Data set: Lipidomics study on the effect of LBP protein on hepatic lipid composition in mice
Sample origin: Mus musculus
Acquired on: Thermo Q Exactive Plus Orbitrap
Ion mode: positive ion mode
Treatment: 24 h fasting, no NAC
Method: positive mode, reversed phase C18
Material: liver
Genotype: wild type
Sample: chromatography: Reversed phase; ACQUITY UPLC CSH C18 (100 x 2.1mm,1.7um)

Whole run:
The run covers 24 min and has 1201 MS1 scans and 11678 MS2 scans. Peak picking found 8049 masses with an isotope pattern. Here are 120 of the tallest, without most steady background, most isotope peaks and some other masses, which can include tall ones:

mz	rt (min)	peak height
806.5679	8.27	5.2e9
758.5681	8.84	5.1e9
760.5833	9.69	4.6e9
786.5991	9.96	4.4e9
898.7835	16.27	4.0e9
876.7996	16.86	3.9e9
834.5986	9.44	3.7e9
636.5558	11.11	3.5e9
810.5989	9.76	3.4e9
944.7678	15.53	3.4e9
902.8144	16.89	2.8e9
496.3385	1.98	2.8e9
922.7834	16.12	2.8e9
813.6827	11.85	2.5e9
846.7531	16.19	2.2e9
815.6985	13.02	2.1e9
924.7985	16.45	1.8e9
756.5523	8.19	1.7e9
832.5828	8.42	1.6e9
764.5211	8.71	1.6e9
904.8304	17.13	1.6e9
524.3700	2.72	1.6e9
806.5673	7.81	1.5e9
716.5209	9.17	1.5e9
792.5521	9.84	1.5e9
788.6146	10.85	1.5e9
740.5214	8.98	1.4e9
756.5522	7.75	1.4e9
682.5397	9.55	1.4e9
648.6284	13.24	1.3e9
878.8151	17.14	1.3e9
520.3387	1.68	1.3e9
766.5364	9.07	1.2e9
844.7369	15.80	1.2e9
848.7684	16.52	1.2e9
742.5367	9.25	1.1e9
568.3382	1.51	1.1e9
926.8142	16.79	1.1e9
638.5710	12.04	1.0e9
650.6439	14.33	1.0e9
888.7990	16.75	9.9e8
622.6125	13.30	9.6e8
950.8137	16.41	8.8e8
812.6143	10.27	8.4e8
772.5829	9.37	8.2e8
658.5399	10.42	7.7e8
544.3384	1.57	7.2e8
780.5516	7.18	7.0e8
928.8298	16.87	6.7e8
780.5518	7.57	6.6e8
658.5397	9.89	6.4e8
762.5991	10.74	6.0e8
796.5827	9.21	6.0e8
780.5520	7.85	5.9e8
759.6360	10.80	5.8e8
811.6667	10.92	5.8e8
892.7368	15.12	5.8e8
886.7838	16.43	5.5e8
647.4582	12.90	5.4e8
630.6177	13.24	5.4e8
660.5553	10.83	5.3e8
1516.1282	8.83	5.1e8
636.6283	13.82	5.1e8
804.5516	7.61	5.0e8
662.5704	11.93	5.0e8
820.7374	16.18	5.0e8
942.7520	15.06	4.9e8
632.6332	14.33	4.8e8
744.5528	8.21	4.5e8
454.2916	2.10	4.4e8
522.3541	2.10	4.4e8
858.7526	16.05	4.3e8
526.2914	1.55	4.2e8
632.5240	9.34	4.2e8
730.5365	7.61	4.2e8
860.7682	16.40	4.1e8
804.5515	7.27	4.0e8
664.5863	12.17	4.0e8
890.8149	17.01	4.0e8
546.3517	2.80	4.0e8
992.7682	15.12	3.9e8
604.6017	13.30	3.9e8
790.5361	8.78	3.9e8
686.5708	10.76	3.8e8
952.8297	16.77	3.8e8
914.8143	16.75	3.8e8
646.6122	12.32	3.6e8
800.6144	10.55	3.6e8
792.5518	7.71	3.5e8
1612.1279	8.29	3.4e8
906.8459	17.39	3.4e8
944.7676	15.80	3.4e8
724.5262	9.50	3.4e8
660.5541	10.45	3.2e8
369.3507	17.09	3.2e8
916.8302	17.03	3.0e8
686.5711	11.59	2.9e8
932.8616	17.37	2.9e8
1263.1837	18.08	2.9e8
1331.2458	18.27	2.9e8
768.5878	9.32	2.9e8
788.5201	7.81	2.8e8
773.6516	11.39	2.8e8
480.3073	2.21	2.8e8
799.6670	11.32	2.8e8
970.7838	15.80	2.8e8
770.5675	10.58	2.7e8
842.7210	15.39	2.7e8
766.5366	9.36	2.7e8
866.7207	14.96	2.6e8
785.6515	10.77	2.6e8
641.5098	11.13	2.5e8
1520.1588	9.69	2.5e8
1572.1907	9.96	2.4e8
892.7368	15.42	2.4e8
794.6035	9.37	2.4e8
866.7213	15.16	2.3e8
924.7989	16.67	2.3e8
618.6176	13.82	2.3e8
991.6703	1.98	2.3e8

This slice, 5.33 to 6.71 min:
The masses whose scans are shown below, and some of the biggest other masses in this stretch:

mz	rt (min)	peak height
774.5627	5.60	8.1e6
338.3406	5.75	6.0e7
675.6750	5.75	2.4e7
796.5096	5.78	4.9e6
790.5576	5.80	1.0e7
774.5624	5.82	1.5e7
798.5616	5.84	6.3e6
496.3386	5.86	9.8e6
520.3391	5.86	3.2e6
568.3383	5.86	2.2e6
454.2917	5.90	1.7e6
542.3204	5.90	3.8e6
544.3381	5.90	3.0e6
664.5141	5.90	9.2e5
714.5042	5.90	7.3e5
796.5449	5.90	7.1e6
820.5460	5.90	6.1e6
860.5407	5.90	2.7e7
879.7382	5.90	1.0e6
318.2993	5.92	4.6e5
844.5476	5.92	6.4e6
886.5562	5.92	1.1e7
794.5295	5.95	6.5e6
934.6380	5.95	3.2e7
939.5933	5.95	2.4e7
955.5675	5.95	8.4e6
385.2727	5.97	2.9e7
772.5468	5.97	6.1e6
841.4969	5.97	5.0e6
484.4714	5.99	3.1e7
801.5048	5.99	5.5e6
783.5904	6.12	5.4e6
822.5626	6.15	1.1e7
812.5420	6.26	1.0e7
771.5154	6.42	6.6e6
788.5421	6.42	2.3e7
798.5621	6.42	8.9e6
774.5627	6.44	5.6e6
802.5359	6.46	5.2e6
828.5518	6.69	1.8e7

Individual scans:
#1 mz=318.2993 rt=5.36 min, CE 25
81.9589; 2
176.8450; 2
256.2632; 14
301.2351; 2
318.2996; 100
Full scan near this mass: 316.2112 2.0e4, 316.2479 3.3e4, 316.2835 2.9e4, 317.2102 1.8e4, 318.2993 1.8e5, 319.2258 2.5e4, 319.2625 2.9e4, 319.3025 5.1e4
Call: Ion formula C18H40NO3+; adduct and structure open. (p = 0.92). Class: Organonitrogen compounds.
Peaks:
  256.2632 C16H34NO+ (C2H6O2 lost)
  318.2996 precursor

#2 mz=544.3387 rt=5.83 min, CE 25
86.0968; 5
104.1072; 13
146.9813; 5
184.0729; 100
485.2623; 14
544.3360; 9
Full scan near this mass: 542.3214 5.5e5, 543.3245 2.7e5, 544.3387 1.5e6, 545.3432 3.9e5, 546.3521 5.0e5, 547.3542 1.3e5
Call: Likely the lipid LPC 20:4 (C28H50NO7P, [M+H]+). (p = 0.90).
Peaks:
  86.0968 C5H12N+
  104.1072 C5H14NO+
  184.0729 C5H15NO4P+
  544.3360 precursor

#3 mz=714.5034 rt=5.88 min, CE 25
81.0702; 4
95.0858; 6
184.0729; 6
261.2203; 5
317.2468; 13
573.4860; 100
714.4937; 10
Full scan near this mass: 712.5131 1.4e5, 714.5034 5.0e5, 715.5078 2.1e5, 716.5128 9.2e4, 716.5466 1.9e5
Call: Ion formula C39H73NO8P+; adduct and structure open.

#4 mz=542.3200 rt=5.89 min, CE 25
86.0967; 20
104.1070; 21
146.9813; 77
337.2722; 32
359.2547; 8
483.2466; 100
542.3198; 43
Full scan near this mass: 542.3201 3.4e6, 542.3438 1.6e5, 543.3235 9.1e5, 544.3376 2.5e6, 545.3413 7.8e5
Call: Ion formula C26H50NNaO7P+; adduct and structure open. (p = 0.98). Class: Glycerophospholipids.
Peaks:
  86.0967 C5H12N+
  104.1070 C5H14NO+
  146.9813 C2H5NaO4P+
  337.2722 C19H38NaO3+
  359.2547 C21H36NaO3+
  542.3198 precursor

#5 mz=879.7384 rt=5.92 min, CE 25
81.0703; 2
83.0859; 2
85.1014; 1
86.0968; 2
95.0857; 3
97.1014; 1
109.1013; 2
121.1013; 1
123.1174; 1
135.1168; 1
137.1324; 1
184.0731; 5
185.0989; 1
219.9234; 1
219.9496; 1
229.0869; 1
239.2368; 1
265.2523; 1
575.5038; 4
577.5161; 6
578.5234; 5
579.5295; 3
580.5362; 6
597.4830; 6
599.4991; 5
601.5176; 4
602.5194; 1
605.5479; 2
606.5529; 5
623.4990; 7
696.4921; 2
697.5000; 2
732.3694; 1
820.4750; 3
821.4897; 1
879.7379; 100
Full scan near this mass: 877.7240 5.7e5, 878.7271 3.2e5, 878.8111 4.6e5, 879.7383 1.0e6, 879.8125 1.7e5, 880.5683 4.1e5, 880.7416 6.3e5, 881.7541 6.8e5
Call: Low-mass fragments fit 137.1324 C10H17+, 135.1168 C10H15+, 123.1174 C9H15+, 121.1013 C9H13+, 109.1013 C8H13+, 97.1014 C7H13+, 95.0857 C7H11+, 86.0968 C5H12N+, 85.1014 C6H13+, 83.0859 C6H11+, 81.0703 C6H9+. No formula scored well. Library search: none.

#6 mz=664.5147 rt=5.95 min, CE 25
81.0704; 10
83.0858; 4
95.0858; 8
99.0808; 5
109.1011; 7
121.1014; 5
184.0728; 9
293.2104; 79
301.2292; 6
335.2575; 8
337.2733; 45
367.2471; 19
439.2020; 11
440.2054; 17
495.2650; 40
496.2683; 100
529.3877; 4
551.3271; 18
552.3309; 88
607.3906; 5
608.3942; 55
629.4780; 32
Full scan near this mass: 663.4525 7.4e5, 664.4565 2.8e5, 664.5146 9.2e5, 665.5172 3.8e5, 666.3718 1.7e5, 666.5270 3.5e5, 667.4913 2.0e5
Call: Losses from the precursor: H2O + NH3 to 629.4780. Low-mass fragments fit 109.1011 C8H13+, 99.0808 C6H11O+, 95.0858 C7H11+, 81.0704 C6H9+. No formula scored well. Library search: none.

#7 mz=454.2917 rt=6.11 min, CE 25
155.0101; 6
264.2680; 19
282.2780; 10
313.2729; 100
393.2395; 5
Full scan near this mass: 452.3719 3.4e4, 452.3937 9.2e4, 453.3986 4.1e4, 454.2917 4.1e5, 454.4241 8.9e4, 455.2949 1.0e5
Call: [M+H]+ of LPE 16:0, C21H44NO7P (rule-based lipid annotation). The spectrum gives chain length, not branching or attachment site.
Peaks:
  155.0101 C3H8O5P+
  264.2680 C18H34N+
  313.2729 C19H37O3+
  393.2395 C19H38O6P+ (C2H7NO lost)

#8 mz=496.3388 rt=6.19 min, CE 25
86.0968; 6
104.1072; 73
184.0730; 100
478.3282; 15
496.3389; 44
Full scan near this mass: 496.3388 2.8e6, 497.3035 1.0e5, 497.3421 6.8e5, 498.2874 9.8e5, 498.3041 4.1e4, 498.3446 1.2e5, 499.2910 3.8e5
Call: Lipid: LPC 16:0 (C24H50NO7P, [M+H]+). Branching and the place of the chain on the backbone are not determined.
Peaks:
  86.0968 C5H12N+
  104.1072 C5H14NO+
  184.0730 C5H15NO4P+
  478.3282 C24H49NO6P+ (H2O lost)
  496.3389 precursor

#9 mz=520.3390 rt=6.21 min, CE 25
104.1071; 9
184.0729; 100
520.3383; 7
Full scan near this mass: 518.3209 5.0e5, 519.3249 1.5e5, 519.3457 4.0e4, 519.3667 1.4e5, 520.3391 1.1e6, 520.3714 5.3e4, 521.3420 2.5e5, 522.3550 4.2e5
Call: LPC 18:2, C26H50NO7P, [M+H]+; lysophosphatidylcholine by its class-specific fragments. Double-bond position and branching are not determined.
Peaks:
  104.1071 C5H14NO+
  184.0729 C5H15NO4P+
  520.3383 precursor

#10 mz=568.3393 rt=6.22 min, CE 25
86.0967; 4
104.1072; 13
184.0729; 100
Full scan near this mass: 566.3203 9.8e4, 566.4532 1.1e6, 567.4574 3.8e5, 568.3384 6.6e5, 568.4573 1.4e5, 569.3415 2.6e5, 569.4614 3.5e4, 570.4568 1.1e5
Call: Fragments are those of a lysophosphatidylcholine. Mass fits LPC 22:6, C30H50NO7P, as [M+H]+. Double-bond position and branching are not determined.
Peaks:
  86.0967 C5H12N+
  104.1072 C5H14NO+
  184.0729 C5H15NO4P+

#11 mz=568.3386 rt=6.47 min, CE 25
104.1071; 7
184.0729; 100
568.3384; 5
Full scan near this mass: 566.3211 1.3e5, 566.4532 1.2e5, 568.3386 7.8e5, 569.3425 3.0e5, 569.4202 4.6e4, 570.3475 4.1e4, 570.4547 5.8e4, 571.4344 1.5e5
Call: lysophosphatidylcholine; LPC 22:6; C30H50NO7P; [M+H]+. Double-bond position and branching are not determined.
Peaks:
  104.1071 C5H14NO+
  184.0729 C5H15NO4P+
  568.3384 precursor

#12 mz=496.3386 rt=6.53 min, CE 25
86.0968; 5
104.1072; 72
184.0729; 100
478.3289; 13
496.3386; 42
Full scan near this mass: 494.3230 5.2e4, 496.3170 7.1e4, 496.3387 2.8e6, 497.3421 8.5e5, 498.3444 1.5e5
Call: LPC 16:0, C24H50NO7P, [M+H]+; lysophosphatidylcholine by its class-specific fragments. The spectrum gives chain length, not branching or attachment site.
Peaks:
  86.0968 C5H12N+
  104.1072 C5H14NO+
  184.0729 C5H15NO4P+
  478.3289 C24H49NO6P+ (H2O lost)
  496.3386 precursor

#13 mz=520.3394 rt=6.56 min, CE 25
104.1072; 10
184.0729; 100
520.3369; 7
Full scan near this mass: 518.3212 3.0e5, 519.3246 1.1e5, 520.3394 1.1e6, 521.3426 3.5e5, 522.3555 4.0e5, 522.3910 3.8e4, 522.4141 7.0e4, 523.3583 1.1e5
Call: lysophosphatidylcholine; LPC 18:2; C26H50NO7P; [M+H]+.
Peaks:
  104.1072 C5H14NO+
  184.0729 C5H15NO4P+
  520.3369 precursor

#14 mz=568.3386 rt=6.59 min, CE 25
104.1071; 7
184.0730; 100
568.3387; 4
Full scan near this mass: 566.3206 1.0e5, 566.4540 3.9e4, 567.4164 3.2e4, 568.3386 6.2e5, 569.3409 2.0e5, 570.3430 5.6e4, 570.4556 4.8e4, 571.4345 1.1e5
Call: Fragments are those of a lysophosphatidylcholine. Mass fits LPC 22:6, C30H50NO7P, as [M+H]+.
Peaks:
  104.1071 C5H14NO+
  184.0730 C5H15NO4P+
  568.3387 precursor

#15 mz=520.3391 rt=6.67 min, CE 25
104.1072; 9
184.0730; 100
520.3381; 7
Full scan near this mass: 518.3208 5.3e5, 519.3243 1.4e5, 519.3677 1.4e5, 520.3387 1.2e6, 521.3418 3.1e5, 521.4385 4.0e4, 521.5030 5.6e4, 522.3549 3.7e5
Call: lysophosphatidylcholine; LPC 18:2; C26H50NO7P; [M+H]+.
Peaks:
  104.1072 C5H14NO+
  184.0730 C5H15NO4P+
  520.3381 precursor

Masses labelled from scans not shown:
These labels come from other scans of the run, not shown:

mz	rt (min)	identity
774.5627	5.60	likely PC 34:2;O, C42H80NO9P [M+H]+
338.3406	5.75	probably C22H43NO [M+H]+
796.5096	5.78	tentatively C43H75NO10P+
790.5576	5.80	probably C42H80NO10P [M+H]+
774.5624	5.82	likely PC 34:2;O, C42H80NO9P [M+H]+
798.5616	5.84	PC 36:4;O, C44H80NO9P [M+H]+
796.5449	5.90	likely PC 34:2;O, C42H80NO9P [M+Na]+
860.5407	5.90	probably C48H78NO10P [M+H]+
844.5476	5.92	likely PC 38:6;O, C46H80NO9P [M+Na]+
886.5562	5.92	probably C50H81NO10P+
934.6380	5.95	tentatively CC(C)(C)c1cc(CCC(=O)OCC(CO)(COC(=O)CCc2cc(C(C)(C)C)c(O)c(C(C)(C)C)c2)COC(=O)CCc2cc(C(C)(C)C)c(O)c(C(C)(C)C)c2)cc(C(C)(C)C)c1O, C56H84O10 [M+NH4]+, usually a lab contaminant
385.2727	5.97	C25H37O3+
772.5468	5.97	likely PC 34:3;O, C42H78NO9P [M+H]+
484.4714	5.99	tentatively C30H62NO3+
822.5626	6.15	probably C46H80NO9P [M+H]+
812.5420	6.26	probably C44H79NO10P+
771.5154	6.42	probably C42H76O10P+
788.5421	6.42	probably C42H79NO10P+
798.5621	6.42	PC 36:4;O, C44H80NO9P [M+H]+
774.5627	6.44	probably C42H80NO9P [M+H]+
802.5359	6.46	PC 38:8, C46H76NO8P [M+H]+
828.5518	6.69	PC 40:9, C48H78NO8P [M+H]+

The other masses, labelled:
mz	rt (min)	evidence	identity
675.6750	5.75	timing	probably [2M+H]+ of the molecule that gives 338.3406 (C22H43NO)
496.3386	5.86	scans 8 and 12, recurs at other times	LPC 16:0, C24H50NO7P [M+H]+ (perhaps background, or a peak's tail)
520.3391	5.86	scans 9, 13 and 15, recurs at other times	LPC 18:2, C26H50NO7P [M+H]+ (perhaps background, or a peak's tail)
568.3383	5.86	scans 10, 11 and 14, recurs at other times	LPC 22:6, C30H50NO7P [M+H]+ (perhaps background, or a peak's tail)
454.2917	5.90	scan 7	LPE 16:0, C21H44NO7P [M+H]+
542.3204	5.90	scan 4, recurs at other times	C26H50NNaO7P+ (perhaps background, or a peak's tail)
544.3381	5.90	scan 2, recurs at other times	likely LPC 20:4, C28H50NO7P [M+H]+ (perhaps background, or a peak's tail)
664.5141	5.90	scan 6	unknown
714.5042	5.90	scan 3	probably C39H73NO8P+
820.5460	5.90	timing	probably [M+Na]+ of the molecule that gives 798.5616 (PC 36:4;O)
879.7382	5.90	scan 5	unknown
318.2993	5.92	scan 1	C18H40NO3+
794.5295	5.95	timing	probably [M+Na]+ of the molecule that gives 772.5468 (likely PC 34:3;O)
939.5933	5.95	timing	probably [M+Na]+ of the molecule that gives 934.6380 (C56H84O10), usually a lab contaminant
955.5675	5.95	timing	probably [M+K]+ of the molecule that gives 934.6380 (C56H84O10), usually a lab contaminant
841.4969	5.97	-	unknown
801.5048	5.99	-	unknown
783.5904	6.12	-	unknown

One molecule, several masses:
- At 5.75 min, 2 masses probably come from one molecule, C22H43NO: 338.3406 [M+H]+ and 675.6750 [2M+H]+.
- At 5.84 min, 2 masses probably come from one molecule, PC 36:4;O (C44H80NO9P): 798.5616 [M+H]+ and 820.5460 [M+Na]+.
- At 5.95 min, 3 masses probably come from one molecule, tentatively CC(C)(C)c1cc(CCC(=O)OCC(CO)(COC(=O)CCc2cc(C(C)(C)C)c(O)c(C(C)(C)C)c2)COC(=O)CCc2cc(C(C)(C)C)c(O)c(C(C)(C)C)c2)cc(C(C)(C)C)c1O (C56H84O10), usually a lab contaminant: 934.6380 [M+NH4]+, 939.5933 [M+Na]+ and 955.5675 [M+K]+.
- At 5.97 min, 2 masses probably come from one molecule, likely PC 34:3;O (C42H78NO9P): 772.5468 [M+H]+ and 794.5295 [M+Na]+.